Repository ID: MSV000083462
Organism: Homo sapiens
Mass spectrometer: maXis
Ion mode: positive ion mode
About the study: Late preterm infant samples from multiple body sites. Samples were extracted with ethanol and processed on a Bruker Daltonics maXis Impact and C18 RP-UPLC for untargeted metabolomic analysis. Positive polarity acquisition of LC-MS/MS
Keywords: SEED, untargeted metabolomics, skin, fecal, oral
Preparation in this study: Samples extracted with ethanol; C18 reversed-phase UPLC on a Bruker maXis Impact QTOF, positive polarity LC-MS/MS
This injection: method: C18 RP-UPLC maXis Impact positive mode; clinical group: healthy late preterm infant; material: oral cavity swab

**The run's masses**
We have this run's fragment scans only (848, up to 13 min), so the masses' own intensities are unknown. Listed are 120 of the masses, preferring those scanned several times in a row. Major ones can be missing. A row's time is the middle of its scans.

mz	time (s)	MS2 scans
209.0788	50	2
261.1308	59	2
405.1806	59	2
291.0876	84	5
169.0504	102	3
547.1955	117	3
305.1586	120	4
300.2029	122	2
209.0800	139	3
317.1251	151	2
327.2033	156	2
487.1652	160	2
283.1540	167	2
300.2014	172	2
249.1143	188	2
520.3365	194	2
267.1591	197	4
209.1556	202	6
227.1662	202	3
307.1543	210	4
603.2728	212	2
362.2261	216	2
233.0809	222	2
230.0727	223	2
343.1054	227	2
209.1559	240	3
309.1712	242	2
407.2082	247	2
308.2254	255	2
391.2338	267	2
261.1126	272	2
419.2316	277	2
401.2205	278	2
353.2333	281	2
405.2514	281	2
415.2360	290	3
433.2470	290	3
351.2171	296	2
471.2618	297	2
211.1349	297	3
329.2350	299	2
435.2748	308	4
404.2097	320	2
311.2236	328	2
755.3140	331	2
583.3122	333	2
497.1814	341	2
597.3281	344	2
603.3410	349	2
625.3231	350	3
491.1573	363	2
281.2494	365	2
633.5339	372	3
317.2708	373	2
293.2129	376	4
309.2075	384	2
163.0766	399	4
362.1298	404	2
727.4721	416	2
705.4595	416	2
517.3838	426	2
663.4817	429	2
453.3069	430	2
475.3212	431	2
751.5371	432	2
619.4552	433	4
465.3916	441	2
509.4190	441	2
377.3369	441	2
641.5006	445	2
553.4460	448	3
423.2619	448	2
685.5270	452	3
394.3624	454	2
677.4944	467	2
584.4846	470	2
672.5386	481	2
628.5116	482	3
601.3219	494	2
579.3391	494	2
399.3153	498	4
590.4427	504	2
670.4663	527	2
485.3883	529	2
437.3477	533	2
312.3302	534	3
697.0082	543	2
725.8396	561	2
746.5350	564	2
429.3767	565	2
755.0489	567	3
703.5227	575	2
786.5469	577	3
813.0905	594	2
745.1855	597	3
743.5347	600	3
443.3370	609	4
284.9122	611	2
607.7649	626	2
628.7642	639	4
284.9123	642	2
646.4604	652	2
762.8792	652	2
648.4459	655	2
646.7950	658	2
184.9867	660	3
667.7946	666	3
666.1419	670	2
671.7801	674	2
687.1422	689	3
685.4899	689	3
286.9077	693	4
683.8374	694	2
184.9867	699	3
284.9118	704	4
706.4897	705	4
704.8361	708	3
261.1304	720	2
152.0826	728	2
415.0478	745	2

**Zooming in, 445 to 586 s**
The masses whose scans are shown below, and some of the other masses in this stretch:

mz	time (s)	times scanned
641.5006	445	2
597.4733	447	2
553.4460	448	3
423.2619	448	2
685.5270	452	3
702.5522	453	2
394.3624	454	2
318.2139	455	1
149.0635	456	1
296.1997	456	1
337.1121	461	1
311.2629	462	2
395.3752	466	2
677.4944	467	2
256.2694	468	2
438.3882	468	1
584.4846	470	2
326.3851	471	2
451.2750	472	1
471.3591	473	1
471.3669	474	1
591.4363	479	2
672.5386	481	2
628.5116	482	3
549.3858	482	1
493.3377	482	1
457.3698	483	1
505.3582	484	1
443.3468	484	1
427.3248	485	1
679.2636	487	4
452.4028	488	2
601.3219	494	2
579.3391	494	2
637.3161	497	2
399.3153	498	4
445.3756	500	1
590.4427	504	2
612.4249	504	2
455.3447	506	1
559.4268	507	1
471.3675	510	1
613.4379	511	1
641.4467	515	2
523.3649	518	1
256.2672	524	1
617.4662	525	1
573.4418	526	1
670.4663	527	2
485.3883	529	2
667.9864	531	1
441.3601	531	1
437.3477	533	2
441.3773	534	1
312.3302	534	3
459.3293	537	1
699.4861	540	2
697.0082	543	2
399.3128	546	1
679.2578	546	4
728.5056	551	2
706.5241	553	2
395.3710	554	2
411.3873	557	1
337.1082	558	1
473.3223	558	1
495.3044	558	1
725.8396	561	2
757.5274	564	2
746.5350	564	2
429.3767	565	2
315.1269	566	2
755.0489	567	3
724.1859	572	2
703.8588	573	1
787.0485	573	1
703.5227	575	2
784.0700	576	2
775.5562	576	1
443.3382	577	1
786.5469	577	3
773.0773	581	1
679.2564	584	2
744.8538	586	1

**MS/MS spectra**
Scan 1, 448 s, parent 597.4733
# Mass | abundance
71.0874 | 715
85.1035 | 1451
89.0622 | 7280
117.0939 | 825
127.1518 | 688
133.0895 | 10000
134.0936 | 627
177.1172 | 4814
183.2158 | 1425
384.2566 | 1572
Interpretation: By mass alone: 85.1035 C6H13+, 71.0874 C5H11+. Formula: undetermined. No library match.

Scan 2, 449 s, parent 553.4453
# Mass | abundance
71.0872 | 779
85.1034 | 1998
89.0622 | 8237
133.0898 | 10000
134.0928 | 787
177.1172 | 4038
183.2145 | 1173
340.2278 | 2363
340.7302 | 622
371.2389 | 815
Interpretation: Ion formula probably C28H61N2O8+. This ion alone may not settle the call. Estimated probability 0.88.
Fragment ions: 371.2389 C15H35N2O8+; 85.1034 C6H13+; 71.0872 C5H11+

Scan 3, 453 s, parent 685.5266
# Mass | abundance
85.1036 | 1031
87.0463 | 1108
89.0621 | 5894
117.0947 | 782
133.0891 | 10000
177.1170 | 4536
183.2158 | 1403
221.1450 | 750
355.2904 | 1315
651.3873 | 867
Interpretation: By mass alone: 89.0621 C4H9O2+, 87.0463 C4H7O2+, 85.1036 C6H13+. Commonly read as 89.0621 (polyethylene glycol unit), though other structures fit. Formula: undetermined. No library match.

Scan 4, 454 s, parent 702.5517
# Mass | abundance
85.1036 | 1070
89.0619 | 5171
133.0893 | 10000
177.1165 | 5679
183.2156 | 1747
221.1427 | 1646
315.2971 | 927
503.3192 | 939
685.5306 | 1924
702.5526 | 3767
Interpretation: Losses from the precursor: NH3 to 685.5306. By mass alone: 89.0619 C4H9O2+, 85.1036 C6H13+. Commonly read as 89.0619 (polyethylene glycol unit), though other structures fit. Candidate ion formulas, none certain: C39H76NO9+ 0.27. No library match.

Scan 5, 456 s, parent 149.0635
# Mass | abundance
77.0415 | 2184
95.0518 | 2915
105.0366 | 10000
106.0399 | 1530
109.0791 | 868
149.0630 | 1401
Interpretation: Candidate ion formulas, none certain: C6H13O2S+ 0.30. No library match.

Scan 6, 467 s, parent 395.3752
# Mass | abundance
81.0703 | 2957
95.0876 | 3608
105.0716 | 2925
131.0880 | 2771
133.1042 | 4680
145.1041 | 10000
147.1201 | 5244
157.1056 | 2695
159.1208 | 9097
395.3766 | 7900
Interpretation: By mass alone: 95.0876 C7H11+. Formula: undetermined. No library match.

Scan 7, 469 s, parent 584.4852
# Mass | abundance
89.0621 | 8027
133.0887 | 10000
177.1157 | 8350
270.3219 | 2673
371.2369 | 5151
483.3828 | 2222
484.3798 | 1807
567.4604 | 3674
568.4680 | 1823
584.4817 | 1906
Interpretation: Losses from the precursor: NH3 to 567.4604. By mass alone: 89.0621 C4H9O2+. Commonly read as 89.0621 (polyethylene glycol unit), though other structures fit. Formula: undetermined. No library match.

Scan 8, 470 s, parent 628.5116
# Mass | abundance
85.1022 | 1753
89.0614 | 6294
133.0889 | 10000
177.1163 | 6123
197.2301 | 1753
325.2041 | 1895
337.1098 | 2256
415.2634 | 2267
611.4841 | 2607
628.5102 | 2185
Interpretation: Losses from the precursor: NH3 to 611.4841. By mass alone: 89.0614 C4H9O2+, 85.1022 C6H13+. Commonly read as 89.0614 (polyethylene glycol unit), though other structures fit. Formula: undetermined. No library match.

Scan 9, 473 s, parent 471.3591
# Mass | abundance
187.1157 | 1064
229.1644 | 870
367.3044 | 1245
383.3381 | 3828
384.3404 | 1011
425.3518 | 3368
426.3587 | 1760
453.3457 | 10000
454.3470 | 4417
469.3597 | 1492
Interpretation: Ion formula probably C29H47N2O3+. This scan alone may not settle the call. Estimated probability 0.89.
Fragment ions: 453.3457 C29H45N2O2+ loss of H2O; 425.3518 C28H45N2O+ loss of CH2O2; 367.3044 C26H39O+

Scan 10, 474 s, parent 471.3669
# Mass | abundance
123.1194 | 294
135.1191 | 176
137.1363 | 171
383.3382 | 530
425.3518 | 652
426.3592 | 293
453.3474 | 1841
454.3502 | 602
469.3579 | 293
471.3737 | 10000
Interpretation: By mass alone: 135.1191 C10H15+, 123.1194 C9H15+. Formula: undetermined. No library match.

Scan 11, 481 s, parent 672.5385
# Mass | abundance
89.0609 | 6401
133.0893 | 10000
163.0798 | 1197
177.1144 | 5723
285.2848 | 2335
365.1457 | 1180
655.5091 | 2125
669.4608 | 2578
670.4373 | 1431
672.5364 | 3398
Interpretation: Ion formula probably C38H74NO8+. This scan alone may not settle the call. Estimated probability 0.72.

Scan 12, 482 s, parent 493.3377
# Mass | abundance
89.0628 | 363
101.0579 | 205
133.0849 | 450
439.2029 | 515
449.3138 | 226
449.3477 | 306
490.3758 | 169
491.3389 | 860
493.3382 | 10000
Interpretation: Ion formula probably C29H46N2NaO3+. This ion alone may not settle the call.

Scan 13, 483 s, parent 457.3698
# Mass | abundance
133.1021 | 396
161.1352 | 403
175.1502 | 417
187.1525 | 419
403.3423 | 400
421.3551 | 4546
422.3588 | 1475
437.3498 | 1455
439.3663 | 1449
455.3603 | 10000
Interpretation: Candidate ion formulas, none certain: C27H53O3S+ 0.11. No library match.

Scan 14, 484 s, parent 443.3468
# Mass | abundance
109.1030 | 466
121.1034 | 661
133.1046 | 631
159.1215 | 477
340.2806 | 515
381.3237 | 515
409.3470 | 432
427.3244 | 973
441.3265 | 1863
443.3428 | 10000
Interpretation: By mass alone: 121.1034 C9H13+, 109.1030 C8H13+. Formula: undetermined. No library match.

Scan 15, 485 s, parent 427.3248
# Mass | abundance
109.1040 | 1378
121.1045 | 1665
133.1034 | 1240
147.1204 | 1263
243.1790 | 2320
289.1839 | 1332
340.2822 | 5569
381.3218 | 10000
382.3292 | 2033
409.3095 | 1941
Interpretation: Losses from the precursor: CH2O2 to 381.3218. Candidate ion formulas, none certain: C25H47O3S+ 0.33. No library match.

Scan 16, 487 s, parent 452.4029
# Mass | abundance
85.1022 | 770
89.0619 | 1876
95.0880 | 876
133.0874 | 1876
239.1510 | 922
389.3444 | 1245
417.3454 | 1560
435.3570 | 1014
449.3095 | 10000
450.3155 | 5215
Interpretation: By mass alone: 95.0880 C7H11+, 89.0619 C4H9O2+, 85.1022 C6H13+. Commonly read as 89.0619 (polyethylene glycol unit), though other structures fit. Formula: undetermined. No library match.

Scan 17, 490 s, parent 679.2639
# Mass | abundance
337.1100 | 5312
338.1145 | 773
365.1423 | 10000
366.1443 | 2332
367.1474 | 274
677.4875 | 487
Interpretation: Candidate ion formulas, none certain: C33H43O15+ 0.34. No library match.

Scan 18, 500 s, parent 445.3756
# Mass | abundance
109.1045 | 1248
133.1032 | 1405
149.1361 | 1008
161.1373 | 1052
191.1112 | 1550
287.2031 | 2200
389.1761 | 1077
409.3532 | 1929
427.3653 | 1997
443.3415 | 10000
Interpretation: Losses from the precursor: H2O to 427.3653, 2 H2O to 409.3532. Formula: undetermined. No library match.

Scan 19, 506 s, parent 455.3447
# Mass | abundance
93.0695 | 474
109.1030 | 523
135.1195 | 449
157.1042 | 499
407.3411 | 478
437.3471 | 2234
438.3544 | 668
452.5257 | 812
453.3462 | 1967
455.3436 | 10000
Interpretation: Losses from the precursor: CH4S to 407.3411. By mass alone: 135.1195 C10H15+, 109.1030 C8H13+. Formula: undetermined. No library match.

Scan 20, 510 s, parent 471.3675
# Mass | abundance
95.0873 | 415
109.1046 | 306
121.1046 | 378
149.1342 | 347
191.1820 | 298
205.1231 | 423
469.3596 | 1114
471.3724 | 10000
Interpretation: Ion formula probably C27H51O6+.

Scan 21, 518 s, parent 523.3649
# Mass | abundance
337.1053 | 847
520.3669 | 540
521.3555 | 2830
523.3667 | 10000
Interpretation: Ion formula probably C28H52NaO7+. This scan alone may not settle the call.

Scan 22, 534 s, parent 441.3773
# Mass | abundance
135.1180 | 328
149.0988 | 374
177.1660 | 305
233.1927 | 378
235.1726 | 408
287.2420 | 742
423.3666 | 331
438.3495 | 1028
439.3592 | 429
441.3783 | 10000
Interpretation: Ion formula probably C30H49O2+. This scan alone may not settle the call. Estimated probability 0.85.
Fragment ions: 441.3783 C30H49O2+ precursor; 423.3666 C30H47O+ loss of H2O; 287.2420 C20H31O+; 235.1726 C15H23O2+; 233.1927 C16H25O+; 177.1660 C13H21+; 149.0988 C10H13O+; 135.1180 C10H15+
Chance of each structure for C30H48O2 [M+H]+: 11-oxo-alpha-amyrin, CC1CCC2(C)CCC3(C)C(=CC(=O)C4C5(C)CCC(O)C(C)(C)C5CCC43C)C2C1C, p=12%; 11-oxo-beta-amyrin, CC1(C)CCC2(C)CCC3(C)C(=CC(=O)C4C5(C)CCC(O)C(C)(C)C5CCC43C)C2C1, p=10%; not listed, p=78%

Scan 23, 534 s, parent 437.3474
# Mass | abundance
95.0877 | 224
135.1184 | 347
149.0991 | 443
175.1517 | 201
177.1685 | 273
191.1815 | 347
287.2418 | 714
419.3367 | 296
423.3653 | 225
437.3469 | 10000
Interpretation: Ion C30H45O2+, likely [M+H]+ of C30H44O2; structure open. This scan alone may not settle the call. Estimated probability 0.75.
Fragment ions: 437.3469 C30H45O2+ precursor; 419.3367 C30H43O+ loss of H2O; 287.2418 C20H31O+; 191.1815 C14H23+; 135.1184 C10H15+; 95.0877 C7H11+
Chance of each structure for C30H44O2 [M+H]+: CC1CCC2(C)CCC3(C)C(=CC(=O)C4C5(C)C=CC(=O)C(C)(C)C5CCC43C)C2C1C (in silico), p=8%; CC1(C)CCC2(C)CCC3(C)C(=CC(=O)C4C5(C)C=CC(=O)C(C)(C)C5CCC43C)C2C1 (in silico), p=8%; not listed, p=84%

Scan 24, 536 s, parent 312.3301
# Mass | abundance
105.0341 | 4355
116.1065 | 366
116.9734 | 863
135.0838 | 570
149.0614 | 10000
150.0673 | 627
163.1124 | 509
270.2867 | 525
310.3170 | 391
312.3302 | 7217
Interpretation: Composition C20H42NO+; not identified further. This scan alone may not settle the call.

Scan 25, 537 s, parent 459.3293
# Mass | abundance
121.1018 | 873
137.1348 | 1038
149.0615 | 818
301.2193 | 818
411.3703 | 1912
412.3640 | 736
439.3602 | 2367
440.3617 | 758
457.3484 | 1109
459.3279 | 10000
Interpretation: Appears at about the same time as scan 23, and the two masses fit one molecule, C30H44O2, as [M+H]+ there and [M+Na]+ here. So this ion is probably C30H44NaO2+.

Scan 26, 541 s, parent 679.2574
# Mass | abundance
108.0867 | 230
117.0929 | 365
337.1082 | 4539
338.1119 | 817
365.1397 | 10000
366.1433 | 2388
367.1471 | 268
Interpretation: Candidate ion formulas, none certain: C33H43O15+ 0.35; C31H44NaO15+ 0.15; C28H43N2O17+ 0.10. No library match.

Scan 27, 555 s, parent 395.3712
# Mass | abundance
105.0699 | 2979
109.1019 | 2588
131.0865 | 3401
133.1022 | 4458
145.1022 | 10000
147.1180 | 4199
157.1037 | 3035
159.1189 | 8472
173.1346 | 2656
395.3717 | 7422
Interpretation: Ion C29H47+, likely [M+H-2H2O]+ of C29H50O2; structure open. Estimated probability 0.90. Likely class: Steroids and steroid derivatives.
Fragment ions: 395.3717 C29H47+ precursor; 173.1346 C13H17+; 159.1189 C12H15+; 157.1037 C12H13+; 147.1180 C11H15+; 145.1022 C11H13+; 133.1022 C10H13+; 131.0865 C10H11+; 109.1019 C8H13+; 105.0699 C8H9+

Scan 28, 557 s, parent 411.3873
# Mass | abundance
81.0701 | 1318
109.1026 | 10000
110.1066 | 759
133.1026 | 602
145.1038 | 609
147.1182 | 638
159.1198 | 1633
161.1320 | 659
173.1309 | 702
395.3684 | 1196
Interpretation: Ion C26H51O3+, likely [M+H]+ of C26H50O3; structure open. This scan alone may not settle the call. Estimated probability 0.83.
Fragment ions: 161.1320 C12H17+; 147.1182 C11H15+; 145.1038 C11H13+; 133.1026 C10H13+; 109.1026 C8H13+; 81.0701 C6H9+

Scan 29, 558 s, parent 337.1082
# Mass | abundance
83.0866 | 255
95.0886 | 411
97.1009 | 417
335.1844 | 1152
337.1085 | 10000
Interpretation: Ion formula probably C18H18NaO5+. This scan alone may not settle the call.

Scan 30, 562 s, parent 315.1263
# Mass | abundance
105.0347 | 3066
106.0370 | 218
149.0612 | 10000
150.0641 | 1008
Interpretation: [M+H]+ of C18H18O5; probably Diethylene glycol dibenzoate, O=C(OCCOCCOC(=O)c1ccccc1)c1ccccc1 or a near isomer. Estimated probability 0.89.
Fragment ions: 149.0612 C9H9O2+; 105.0347 C7H5O+
Chance of each structure for C18H18O5 [M+H]+: Diethylene glycol dibenzoate, O=C(OCCOCCOC(=O)c1ccccc1)c1ccccc1, p=45%; not listed, p=55%

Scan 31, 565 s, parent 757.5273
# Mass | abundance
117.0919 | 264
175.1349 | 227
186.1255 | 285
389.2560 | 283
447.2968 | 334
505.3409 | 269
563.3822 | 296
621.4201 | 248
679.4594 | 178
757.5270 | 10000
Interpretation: Ion formula probably C42H75N2NaO6P+. This ion alone may not settle the call. Estimated probability 0.87.
Fragment ions: 757.5270 C42H75N2NaO6P+ precursor; 186.1255 C11H17NNa+; 117.0919 C6H13O2+

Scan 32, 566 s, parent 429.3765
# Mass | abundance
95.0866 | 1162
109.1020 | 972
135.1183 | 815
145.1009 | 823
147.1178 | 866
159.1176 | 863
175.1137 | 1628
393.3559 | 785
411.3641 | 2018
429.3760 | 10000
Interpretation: [M+H]+ of C29H48O2; a weak lead is CCC(CCC(C)C1CCC2C3C(=O)C=C4CC(O)CCC4(C)C3CCC12C)C(C)C or something close to it. Estimated probability 0.51.
Fragment ions: 429.3760 C29H49O2+ precursor; 411.3641 C29H47O+ loss of H2O; 393.3559 C29H45+ loss of 2 H2O; 175.1137 C12H15O+; 159.1176 C12H15+; 147.1178 C11H15+; 145.1009 C11H13+; 135.1183 C10H15+; 109.1020 C8H13+; 95.0866 C7H11+
Chance of each structure for C29H48O2 [M+H]+: CCC(CCC(C)C1CCC2C3C(=O)C=C4CC(O)CCC4(C)C3CCC12C)C(C)C, p=34%; CCC(CCC(C)C1CCC2C3C(C=O)=C4CC(O)CCC4(C)C3CCC12C)C(C)C, p=8%; Stigmastane-3,6-dione, CCC(CCC(C)C1CCC2C3CC(=O)C4CC(=O)CCC4(C)C3CCC12C)C(C)C, p=4%; not listed, p=54%

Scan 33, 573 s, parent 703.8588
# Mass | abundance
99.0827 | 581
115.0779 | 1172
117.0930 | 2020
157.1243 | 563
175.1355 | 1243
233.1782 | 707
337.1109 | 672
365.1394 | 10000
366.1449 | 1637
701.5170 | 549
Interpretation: By mass alone: 115.0779 C6H11O2+, 99.0827 C6H11O+. Formula: undetermined. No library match.

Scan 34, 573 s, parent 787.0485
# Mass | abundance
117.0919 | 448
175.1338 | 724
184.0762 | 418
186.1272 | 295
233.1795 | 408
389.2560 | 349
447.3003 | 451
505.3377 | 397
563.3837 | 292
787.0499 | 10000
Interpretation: Formula: undetermined. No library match.

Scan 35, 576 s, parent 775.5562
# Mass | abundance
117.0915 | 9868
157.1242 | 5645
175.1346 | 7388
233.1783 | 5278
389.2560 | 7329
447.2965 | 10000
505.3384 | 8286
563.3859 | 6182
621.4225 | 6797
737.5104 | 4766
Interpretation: Formula: undetermined. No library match.

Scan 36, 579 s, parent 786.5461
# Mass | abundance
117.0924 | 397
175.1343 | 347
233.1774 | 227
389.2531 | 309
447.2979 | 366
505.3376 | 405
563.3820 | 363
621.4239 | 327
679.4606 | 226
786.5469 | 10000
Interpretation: Likely the lipid PC O-36:6 (C44H78NO7P, [M+Na]+). This ion alone may not settle the call. Estimated probability 0.70.
Fragment ions: 786.5469 C44H78NNaO7P+ precursor; 233.1774 C12H25O4+; 175.1343 C9H19O3+; 117.0924 C6H13O2+

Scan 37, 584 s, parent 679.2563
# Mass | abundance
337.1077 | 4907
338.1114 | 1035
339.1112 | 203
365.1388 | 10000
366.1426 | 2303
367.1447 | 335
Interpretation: Candidate ion formulas, none certain: C33H43O15+ 0.24; C28H43N2O17+ 0.11; C40H39O10+ 0.10. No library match.

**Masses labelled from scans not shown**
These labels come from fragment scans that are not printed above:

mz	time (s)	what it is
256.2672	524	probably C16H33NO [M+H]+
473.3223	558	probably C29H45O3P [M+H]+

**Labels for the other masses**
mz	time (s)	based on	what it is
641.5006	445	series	likely a PEG-type polymer or detergent, in a series with steps of C2H4O
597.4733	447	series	likely a PEG-type polymer or detergent, in a series with steps of C2H4O
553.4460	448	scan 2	tentatively C28H61N2O8+
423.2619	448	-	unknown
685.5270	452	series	likely a PEG-type polymer or detergent, in a series with steps of C2H4O
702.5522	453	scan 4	unknown
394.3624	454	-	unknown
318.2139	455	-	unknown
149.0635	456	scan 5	unknown
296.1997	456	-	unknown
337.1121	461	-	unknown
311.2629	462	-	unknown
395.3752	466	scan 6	unknown
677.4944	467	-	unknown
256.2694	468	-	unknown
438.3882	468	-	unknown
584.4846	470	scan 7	unknown
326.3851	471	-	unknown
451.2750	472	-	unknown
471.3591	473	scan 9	tentatively C29H47N2O3+
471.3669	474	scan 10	unknown
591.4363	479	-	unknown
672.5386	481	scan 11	tentatively C38H74NO8+
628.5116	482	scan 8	unknown
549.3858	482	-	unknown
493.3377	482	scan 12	tentatively C29H46N2NaO3+
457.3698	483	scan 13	unknown
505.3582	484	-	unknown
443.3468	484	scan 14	unknown
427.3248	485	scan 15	unknown
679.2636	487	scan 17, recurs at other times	unknown (perhaps background, or a peak's tail)
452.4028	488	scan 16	unknown
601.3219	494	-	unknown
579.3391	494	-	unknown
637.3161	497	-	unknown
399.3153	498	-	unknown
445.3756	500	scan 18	unknown
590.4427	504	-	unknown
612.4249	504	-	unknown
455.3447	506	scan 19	unknown
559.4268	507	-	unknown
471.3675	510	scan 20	tentatively C27H51O6+
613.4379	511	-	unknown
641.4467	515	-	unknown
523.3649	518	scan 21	tentatively C28H52NaO7+
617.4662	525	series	likely a PEG-type polymer or detergent, in a series with steps of C2H4O
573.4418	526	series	likely a PEG-type polymer or detergent, in a series with steps of C2H4O
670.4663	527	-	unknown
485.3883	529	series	likely a PEG-type polymer or detergent, in a series with steps of C2H4O
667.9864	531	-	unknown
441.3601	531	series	likely a PEG-type polymer or detergent, in a series with steps of C2H4O
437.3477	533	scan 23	probably C30H44O2 [M+H]+
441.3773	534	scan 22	tentatively C30H49O2+
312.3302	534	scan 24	probably C20H42NO+
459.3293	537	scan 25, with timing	probably [M+Na]+ of the molecule that gives 437.3477 (C30H44O2)
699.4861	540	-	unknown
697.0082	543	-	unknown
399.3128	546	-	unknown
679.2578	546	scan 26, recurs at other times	unknown (perhaps background, or a peak's tail)
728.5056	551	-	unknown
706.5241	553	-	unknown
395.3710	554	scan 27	probably C29H50O2 [M+H-2H2O]+
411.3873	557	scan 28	probably C26H50O3 [M+H]+
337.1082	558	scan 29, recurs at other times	tentatively C18H18NaO5+ (perhaps background, or a peak's tail)
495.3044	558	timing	probably [M+Na]+ of the molecule that gives 473.3223 (C29H45O3P)
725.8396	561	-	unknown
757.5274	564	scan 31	tentatively C42H75N2NaO6P+
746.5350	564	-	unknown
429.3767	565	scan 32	tentatively CCC(CCC(C)C1CCC2C3C(=O)C=C4CC(O)CCC4(C)C3CCC12C)C(C)C or an isomer, C29H48O2 [M+H]+
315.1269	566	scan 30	likely Diethylene glycol dibenzoate or an isomer, C18H18O5 [M+H]+, usually a lab contaminant
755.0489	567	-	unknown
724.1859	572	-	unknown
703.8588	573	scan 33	unknown
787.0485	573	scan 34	unknown
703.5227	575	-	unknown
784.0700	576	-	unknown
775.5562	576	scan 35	unknown
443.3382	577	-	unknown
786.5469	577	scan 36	likely PC O-36:6, C44H78NO7P [M+Na]+
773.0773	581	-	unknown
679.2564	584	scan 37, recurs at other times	unknown (perhaps background, or a peak's tail)
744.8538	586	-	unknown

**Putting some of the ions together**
- At 533 s, 2 masses probably come from one molecule, C30H44O2: 437.3477 [M+H]+ and 459.3293 [M+Na]+.
- At 558 s, 2 masses probably come from one molecule, C29H45O3P: 473.3223 [M+H]+ and 495.3044 [M+Na]+.